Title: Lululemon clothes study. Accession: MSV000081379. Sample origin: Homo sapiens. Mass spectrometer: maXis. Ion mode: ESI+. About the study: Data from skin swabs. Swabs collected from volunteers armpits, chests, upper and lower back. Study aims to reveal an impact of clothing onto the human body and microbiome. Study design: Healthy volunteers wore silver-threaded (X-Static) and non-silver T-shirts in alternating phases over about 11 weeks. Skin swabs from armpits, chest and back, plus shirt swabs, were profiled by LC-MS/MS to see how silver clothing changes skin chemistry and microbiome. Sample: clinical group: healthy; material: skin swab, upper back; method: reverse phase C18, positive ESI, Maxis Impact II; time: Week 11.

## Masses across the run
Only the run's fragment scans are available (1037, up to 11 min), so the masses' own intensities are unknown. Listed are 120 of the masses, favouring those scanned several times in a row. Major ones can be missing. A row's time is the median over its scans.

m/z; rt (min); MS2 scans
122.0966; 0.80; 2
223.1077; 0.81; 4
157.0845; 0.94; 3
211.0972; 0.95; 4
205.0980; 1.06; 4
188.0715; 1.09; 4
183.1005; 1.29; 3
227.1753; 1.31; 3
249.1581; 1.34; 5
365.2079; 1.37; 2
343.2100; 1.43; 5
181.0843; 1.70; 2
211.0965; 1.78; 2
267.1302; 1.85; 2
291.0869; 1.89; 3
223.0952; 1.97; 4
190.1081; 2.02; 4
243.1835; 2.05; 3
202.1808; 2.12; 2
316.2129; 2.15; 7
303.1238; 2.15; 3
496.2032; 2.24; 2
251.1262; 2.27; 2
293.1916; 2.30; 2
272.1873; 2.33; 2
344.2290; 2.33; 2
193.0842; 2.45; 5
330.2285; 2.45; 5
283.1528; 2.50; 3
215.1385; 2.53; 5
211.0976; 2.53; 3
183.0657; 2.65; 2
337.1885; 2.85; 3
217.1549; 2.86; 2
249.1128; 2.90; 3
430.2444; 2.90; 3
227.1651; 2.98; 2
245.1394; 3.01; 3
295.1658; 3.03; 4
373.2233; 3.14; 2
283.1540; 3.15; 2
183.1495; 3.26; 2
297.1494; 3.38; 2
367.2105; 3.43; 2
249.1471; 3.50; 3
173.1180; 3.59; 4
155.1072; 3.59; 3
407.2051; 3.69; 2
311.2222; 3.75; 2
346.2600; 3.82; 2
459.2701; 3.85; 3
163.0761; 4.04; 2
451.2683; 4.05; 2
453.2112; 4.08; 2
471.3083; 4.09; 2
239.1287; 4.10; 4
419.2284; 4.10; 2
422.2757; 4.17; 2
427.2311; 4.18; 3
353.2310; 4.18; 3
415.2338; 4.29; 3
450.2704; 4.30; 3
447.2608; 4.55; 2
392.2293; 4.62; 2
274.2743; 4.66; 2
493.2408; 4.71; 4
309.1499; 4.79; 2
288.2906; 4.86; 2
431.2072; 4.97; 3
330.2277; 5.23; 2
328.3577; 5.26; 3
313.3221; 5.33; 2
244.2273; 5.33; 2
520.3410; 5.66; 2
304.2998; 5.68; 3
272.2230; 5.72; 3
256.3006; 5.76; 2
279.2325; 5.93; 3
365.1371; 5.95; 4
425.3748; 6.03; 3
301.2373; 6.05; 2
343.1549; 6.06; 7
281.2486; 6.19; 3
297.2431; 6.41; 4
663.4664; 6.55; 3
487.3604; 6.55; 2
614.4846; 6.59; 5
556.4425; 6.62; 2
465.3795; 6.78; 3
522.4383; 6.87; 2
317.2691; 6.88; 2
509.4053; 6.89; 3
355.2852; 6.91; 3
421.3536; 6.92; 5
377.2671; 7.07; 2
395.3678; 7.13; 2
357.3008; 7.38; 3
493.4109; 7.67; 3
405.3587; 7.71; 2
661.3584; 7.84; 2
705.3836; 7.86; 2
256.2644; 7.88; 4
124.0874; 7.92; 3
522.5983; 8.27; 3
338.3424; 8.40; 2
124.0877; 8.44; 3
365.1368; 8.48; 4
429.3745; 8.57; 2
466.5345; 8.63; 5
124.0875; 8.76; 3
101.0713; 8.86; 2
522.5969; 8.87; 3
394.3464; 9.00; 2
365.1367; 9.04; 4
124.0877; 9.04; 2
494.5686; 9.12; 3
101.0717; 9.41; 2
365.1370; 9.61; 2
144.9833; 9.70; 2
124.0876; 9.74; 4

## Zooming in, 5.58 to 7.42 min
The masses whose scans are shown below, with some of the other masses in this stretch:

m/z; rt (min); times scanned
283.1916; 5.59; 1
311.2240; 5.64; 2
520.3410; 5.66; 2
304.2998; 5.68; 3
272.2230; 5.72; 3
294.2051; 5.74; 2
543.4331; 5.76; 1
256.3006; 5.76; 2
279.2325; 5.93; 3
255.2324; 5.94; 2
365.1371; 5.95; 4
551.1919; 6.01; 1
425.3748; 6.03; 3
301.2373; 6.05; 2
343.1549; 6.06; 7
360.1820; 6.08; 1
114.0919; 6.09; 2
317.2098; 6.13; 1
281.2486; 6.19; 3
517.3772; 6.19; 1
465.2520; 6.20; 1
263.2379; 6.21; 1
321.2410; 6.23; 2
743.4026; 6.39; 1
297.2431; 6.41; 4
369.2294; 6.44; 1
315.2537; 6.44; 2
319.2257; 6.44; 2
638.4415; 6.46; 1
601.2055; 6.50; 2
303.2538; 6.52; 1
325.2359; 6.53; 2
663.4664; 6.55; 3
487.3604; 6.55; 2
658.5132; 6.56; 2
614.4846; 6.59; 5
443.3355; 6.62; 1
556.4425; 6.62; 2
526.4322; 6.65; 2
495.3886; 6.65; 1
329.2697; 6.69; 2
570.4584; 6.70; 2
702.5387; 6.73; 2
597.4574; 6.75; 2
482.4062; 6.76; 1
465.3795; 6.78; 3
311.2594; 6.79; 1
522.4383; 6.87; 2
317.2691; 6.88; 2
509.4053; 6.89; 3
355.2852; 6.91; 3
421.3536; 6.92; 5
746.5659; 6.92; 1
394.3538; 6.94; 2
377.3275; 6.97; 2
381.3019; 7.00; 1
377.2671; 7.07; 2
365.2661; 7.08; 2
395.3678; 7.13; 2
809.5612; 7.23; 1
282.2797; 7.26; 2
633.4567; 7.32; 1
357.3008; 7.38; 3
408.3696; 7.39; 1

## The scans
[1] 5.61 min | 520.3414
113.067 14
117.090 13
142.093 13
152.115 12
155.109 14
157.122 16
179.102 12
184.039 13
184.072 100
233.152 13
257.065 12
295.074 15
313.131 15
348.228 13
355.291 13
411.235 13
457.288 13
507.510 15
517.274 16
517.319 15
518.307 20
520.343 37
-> Composition C26H51NO7P+; not identified further. This scan alone may not settle the call.

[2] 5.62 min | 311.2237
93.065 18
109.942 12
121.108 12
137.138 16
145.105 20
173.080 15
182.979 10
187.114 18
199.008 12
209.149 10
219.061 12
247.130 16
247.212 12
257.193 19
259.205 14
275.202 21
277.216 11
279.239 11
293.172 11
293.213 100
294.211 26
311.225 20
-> Best ion formula, uncertain: C18H31O4+. This scan alone may not settle the call.

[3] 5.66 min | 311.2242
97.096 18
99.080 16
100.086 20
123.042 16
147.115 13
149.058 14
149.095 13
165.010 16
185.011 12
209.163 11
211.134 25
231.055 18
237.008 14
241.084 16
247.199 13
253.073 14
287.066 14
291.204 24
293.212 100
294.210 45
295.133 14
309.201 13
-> Best ion formula, uncertain: C18H31O4+. This scan alone may not settle the call. Much of the strong signal is not assigned to this ion.

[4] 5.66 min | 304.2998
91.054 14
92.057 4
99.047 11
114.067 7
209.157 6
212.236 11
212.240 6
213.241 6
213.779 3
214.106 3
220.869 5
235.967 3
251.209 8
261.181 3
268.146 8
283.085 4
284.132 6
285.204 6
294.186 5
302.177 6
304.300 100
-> Composition C21H38N+; not identified further.

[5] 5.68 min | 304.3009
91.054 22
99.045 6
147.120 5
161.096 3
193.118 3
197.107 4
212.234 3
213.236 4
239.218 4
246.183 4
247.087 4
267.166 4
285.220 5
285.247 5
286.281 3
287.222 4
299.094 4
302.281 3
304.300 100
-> Best ion formula, uncertain: C21H38N+.

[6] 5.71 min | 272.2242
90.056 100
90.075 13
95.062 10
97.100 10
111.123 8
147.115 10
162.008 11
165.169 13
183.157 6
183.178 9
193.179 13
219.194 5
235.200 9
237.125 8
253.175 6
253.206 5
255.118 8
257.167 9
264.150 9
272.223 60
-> Likely formula C15H29NO3 ([M+H]+, ion C15H30NO3+). Class: Carboxylic acids and derivatives.
Annotated peaks: 90.056 C3H8NO2+ | 97.100 C7H13+ | 219.194 C12H27O3+ | 272.223 C15H30NO3+ precursor
Candidates for C15H29NO3 [M+H]+, with the chance of each: N-Dodecanoyl-N-methylglycine, CCCCCCCCCCCC(=O)N(C)CC(=O)O: 0.15 | something else: 0.85

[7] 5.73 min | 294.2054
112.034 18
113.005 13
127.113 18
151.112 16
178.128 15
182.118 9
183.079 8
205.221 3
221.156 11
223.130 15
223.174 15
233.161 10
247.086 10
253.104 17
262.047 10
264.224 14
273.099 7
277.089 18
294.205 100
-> Elutes with scan 6, and together they fit one molecule, C15H29NO3, as [M+H]+ there and [M+Na]+ here. That would make the ion C15H29NNaO3+.

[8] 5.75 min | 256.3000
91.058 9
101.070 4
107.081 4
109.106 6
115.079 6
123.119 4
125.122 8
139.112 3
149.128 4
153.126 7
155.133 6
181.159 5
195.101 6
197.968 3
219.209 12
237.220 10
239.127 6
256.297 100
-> No confident match or formula.

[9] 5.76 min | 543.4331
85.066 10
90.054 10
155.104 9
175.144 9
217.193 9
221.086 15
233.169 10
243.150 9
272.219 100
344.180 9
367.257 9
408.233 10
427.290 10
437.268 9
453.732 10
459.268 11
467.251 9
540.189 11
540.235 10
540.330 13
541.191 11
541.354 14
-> Composition C30H59N2O6+; not identified further. This scan alone may not settle the call.
Annotated peaks: 85.066 C5H9O+ | 90.054 C3H8NO2+ | 175.144 C8H19N2O2+ | 243.150 C15H19N2O+ | 272.219 C15H30NO3+

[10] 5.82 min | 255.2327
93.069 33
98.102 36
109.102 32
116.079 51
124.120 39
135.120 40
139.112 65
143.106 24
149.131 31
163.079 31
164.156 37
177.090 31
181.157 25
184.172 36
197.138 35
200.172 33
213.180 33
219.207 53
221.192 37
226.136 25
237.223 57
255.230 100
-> Best ion formula, uncertain: C16H31O2+. Much of the strong signal is not assigned to this ion.

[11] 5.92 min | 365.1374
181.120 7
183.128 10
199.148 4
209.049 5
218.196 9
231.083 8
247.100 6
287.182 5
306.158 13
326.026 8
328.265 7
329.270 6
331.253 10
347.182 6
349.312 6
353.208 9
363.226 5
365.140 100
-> Composition C20H22NaO5+; not identified further. This ion alone may not settle the call.

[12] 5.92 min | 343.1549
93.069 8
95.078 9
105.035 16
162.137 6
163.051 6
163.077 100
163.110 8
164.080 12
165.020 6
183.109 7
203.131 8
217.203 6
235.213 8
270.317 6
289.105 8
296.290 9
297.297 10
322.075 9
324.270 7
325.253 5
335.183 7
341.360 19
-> Tentatively Di(propylene glycol) dibenzoate, CC(COCC(C)OC(=O)c1ccccc1)OC(=O)c1ccccc1 (C20H22O5, [M+H]+).
Annotated peaks: 93.069 C7H9+ | 105.035 C7H5O+ | 163.077 C10H11O2+ | 163.110 C11H15O+ | 289.105 C16H17O5+
Candidates for C20H22O5 [M+H]+, with the chance of each: Di(propylene glycol) dibenzoate, CC(COCC(C)OC(=O)c1ccccc1)OC(=O)c1ccccc1: 0.60 | 3-(3-benzoyloxypropoxy)propyl benzoate, O=C(OCCCOCCCOC(=O)c1ccccc1)c1ccccc1: 0.05 | 2-(2-benzoyloxypropoxy)propyl benzoate, CC(COC(=O)c1ccccc1)OCC(C)OC(=O)c1ccccc1: 0.04 | something else: 0.31

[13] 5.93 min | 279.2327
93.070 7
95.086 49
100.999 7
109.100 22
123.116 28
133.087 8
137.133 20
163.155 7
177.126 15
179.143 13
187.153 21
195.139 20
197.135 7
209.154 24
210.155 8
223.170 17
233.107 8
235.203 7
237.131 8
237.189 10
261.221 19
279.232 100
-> Composition C18H31O2+; not identified further.
Annotated peaks: 93.070 C7H9+ | 95.086 C7H11+ | 109.100 C8H13+ | 123.116 C9H15+ | 137.133 C10H17+ | 177.126 C12H17O+ | 179.143 C12H19O+ | 195.139 C12H19O2+ | 209.154 C13H21O2+ | 223.170 C14H23O2+ | 235.203 C16H27O+ | 261.221 C18H29O+ | 279.232 C18H31O2+ precursor

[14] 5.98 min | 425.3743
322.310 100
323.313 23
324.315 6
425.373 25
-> Tentatively CCCCCCCCC=CCCCCCCCC(=O)NCCC[N+](C)(C)CC(=O)[O-] or a related isomer (C25H48N2O3, [M+H]+).
Annotated peaks: 322.310 C21H40NO+ | 425.373 C25H49N2O3+ precursor

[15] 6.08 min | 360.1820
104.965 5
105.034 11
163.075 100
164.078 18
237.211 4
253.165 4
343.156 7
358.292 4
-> Elutes with scan 12, and the two masses fit one molecule, C20H22O5, as [M+H]+ there and [M+NH4]+ here. Tentatively Di(propylene glycol) dibenzoate, CC(COCC(C)OC(=O)c1ccccc1)OC(=O)c1ccccc1 (C20H22O5, [M+NH4]+). Class: Benzene and substituted derivatives.
Annotated peaks: 105.034 C7H5O+ | 163.075 C10H11O2+ | 343.156 C20H23O5+
Candidates for C20H22O5 [M+NH4]+, with the chance of each: Di(propylene glycol) dibenzoate, CC(COCC(C)OC(=O)c1ccccc1)OC(=O)c1ccccc1: 0.58 | 2-(2-benzoyloxypropoxy)propyl benzoate, CC(COC(=O)c1ccccc1)OCC(C)OC(=O)c1ccccc1: 0.14 | 2-(1-benzoyloxypropan-2-yloxy)propyl benzoate, CC(COC(=O)c1ccccc1)OC(C)COC(=O)c1ccccc1: 0.06 | 3-(3-benzoyloxypropoxy)propyl benzoate, O=C(OCCCOCCCOC(=O)c1ccccc1)c1ccccc1: 0.04 | something else: 0.18

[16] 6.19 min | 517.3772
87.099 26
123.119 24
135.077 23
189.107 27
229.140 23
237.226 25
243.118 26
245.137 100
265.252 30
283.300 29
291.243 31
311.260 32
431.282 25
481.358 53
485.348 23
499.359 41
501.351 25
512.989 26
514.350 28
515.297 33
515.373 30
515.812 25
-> Losses from the precursor: CH4O to 485.348, 2 H2O to 481.358.

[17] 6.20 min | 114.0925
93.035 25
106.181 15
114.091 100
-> Composition C6H12NO+; not identified further. This scan alone may not settle the call.

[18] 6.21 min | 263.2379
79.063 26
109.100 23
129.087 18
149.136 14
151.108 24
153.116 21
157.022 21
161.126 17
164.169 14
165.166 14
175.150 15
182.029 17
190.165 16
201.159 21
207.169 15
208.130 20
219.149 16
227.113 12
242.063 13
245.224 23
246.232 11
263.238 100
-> Best ion formula, uncertain: C18H31O+. This scan alone may not settle the call. Much of the strong signal is not assigned to this ion.

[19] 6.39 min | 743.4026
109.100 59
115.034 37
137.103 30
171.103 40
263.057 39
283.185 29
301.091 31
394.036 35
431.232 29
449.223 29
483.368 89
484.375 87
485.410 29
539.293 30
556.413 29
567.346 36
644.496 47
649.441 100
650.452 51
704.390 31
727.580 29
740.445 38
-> Best ion formula, uncertain: C34H64O15P+. This scan alone may not settle the call.
Annotated peaks: 109.100 C8H13+ | 171.103 C9H15O3+ | 263.057 C13H11O6+ | 301.091 C13H17O8+ | 431.232 C21H35O9+ | 483.368 C28H51O6+ | 485.410 C29H58O3P+ | 539.293 C25H48O10P+ | 567.346 C31H52O7P+

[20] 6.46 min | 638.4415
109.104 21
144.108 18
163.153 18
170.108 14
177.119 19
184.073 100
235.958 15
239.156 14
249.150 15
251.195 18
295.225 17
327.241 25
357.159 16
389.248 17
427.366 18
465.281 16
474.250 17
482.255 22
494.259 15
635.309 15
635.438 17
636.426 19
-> Best ion formula, uncertain: C32H65NO9P+. This scan alone may not settle the call.
Annotated peaks: 184.073 C5H15NO4P+ | 249.150 C15H21O3+ | 295.225 C18H31O3+ | 389.248 C20H38O5P+ | 482.255 C21H41NO9P+

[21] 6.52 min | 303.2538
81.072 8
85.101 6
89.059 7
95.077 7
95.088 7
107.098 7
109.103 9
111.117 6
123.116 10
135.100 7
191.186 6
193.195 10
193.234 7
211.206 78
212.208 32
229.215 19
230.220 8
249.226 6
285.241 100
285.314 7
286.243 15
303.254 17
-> Tentatively the lipid MG 14:0 (C17H34O4, [M+H]+).
Annotated peaks: 81.072 C6H9+ | 85.101 C6H13+ | 109.103 C8H13+ | 111.117 C8H15+ | 123.116 C9H15+ | 135.100 C6H15O3+ | 193.195 C14H25+ | 211.206 C14H27O+ | 229.215 C14H29O2+ | 285.241 C17H33O3+ | 303.254 C17H35O4+ precursor

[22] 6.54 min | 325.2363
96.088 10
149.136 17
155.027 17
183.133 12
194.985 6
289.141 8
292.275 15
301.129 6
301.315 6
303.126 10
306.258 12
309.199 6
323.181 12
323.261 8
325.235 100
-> Appears at about the same time as scan 21, and together they fit one molecule, C17H34O4, as [M+H]+ there and [M+Na]+ here. That would make the ion C17H34NaO4+.

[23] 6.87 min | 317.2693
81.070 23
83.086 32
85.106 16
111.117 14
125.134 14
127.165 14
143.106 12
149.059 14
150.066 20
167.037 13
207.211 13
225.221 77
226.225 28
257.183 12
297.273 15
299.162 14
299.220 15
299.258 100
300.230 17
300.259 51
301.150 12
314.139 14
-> Likely formula C18H36O4 ([M+H]+, ion C18H37O4+).

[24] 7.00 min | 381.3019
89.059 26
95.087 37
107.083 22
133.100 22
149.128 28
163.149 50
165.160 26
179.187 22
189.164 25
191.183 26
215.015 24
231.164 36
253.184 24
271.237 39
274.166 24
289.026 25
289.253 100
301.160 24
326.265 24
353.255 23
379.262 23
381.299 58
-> Best ion formula, uncertain: C23H41O4+. This scan alone may not settle the call. Much of the strong signal is not assigned to this ion.

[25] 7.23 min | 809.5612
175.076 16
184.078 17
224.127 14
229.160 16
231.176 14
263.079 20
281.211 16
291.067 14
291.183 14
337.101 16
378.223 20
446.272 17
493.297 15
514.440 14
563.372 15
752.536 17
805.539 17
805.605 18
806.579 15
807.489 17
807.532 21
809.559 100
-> Best ion formula, uncertain: C40H82NaO14+. This ion alone may not settle the call.

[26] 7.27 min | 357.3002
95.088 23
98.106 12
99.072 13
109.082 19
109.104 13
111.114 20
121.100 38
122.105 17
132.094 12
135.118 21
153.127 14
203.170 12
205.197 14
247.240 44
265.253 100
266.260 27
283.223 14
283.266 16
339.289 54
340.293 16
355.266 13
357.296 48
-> Composition C21H41O4+; not identified further.
Annotated peaks: 121.100 C9H13+ | 135.118 C10H15+ | 153.127 C10H17O+ | 247.240 C18H31+ | 265.253 C18H33O+ | 283.266 C18H35O2+ | 339.289 C21H39O3+ | 357.296 C21H41O4+ precursor

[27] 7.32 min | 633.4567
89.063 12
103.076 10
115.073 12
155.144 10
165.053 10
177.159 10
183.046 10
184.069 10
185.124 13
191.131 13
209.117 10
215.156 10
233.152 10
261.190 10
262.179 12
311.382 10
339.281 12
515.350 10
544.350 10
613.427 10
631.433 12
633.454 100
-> Best ion formula, uncertain: C32H66NaO10+. This ion alone may not settle the call.

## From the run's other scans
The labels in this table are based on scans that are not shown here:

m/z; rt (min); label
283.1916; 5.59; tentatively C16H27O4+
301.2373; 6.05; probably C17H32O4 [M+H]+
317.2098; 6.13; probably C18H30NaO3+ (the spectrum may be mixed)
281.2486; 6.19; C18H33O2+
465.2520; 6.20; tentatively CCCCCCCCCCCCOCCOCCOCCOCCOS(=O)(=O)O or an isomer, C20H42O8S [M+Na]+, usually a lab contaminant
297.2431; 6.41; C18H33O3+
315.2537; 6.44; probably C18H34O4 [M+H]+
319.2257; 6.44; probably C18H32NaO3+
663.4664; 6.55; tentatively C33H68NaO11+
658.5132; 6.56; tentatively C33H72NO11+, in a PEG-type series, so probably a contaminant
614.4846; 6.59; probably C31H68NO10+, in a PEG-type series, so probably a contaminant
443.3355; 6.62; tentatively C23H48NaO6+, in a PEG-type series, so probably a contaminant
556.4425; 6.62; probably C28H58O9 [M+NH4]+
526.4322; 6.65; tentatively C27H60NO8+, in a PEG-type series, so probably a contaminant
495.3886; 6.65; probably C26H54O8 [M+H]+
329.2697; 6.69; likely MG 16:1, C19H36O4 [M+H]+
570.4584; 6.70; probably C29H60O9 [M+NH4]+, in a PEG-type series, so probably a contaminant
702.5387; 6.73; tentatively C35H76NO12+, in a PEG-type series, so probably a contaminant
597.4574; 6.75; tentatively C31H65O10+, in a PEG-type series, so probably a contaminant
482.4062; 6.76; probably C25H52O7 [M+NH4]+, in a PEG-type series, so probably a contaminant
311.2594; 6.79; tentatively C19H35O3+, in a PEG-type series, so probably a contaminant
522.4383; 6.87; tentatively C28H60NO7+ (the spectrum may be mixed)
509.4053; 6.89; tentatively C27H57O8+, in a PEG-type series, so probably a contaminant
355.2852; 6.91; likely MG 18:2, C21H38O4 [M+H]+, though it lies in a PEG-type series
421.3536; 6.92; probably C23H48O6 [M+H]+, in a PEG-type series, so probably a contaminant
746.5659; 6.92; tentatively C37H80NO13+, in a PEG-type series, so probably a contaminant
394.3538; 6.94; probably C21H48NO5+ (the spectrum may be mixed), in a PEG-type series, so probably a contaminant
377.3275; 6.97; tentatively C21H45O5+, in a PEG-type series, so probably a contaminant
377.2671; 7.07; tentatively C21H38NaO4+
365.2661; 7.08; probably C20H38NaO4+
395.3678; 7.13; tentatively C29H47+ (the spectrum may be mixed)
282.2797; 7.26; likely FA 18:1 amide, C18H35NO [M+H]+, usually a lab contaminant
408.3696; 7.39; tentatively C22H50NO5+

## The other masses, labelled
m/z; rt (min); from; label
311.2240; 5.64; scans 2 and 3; tentatively C18H31O4+
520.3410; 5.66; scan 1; probably C26H51NO7P+
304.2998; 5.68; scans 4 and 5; probably C21H38N+
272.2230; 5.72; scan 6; probably C15H29NO3 [M+H]+
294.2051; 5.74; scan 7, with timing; probably [M+Na]+ of the molecule that gives 272.2230 (C15H29NO3)
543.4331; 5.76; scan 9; probably C30H59N2O6+
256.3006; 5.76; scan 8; unknown
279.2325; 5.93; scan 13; C18H31O2+
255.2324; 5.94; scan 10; tentatively C16H31O2+ (the spectrum may be mixed)
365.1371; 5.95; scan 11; probably C20H22NaO5+
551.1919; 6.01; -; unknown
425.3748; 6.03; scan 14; tentatively CCCCCCCCC=CCCCCCCCC(=O)NCCC[N+](C)(C)CC(=O)[O-] or an isomer, C25H48N2O3 [M+H]+, usually a lab contaminant
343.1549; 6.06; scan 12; tentatively Di(propylene glycol) dibenzoate, C20H22O5 [M+H]+, usually a lab contaminant
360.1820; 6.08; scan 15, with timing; probably [M+NH4]+ of the molecule that gives 343.1549 (tentatively Di(propylene glycol) dibenzoate), usually a lab contaminant
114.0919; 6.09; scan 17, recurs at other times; probably C6H12NO+ (perhaps background, or a peak's tail)
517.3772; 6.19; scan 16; unknown
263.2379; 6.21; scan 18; tentatively C18H31O+ (the spectrum may be mixed)
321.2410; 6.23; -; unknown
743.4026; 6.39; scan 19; tentatively C34H64O15P+
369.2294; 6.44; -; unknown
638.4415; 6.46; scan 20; tentatively C32H65NO9P+
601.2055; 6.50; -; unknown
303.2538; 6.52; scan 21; tentatively MG 14:0, C17H34O4 [M+H]+
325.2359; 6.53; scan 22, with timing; probably [M+Na]+ of the molecule that gives 303.2538 (tentatively MG 14:0)
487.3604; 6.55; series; likely a PEG-type polymer or detergent, one of a series 44.026 Da apart in neutral mass
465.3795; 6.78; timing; probably [M+H]+ of the molecule that gives 482.4062 (C25H52O7), in a PEG-type series, so probably a contaminant
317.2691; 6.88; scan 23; probably C18H36O4 [M+H]+
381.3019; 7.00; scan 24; tentatively C23H41O4+ (the spectrum may be mixed)
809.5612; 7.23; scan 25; tentatively C40H82NaO14+
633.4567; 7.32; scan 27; tentatively C32H66NaO10+
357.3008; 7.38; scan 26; C21H41O4+

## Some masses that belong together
- At 5.72 min, 2 masses probably come from one molecule, C15H29NO3: 272.2230 [M+H]+ and 294.2051 [M+Na]+.
- At 6.06 min, 2 masses probably come from one molecule, tentatively Di(propylene glycol) dibenzoate (C20H22O5), usually a lab contaminant: 343.1549 [M+H]+ and 360.1820 [M+NH4]+.
- At 6.52 min, 2 masses probably come from one molecule, tentatively MG 14:0 (C17H34O4): 303.2538 [M+H]+ and 325.2359 [M+Na]+.
- At 6.76 min, 2 masses probably come from one molecule, C25H52O7, in a PEG-type series, so probably a contaminant: 482.4062 [M+NH4]+ and 465.3795 [M+H]+.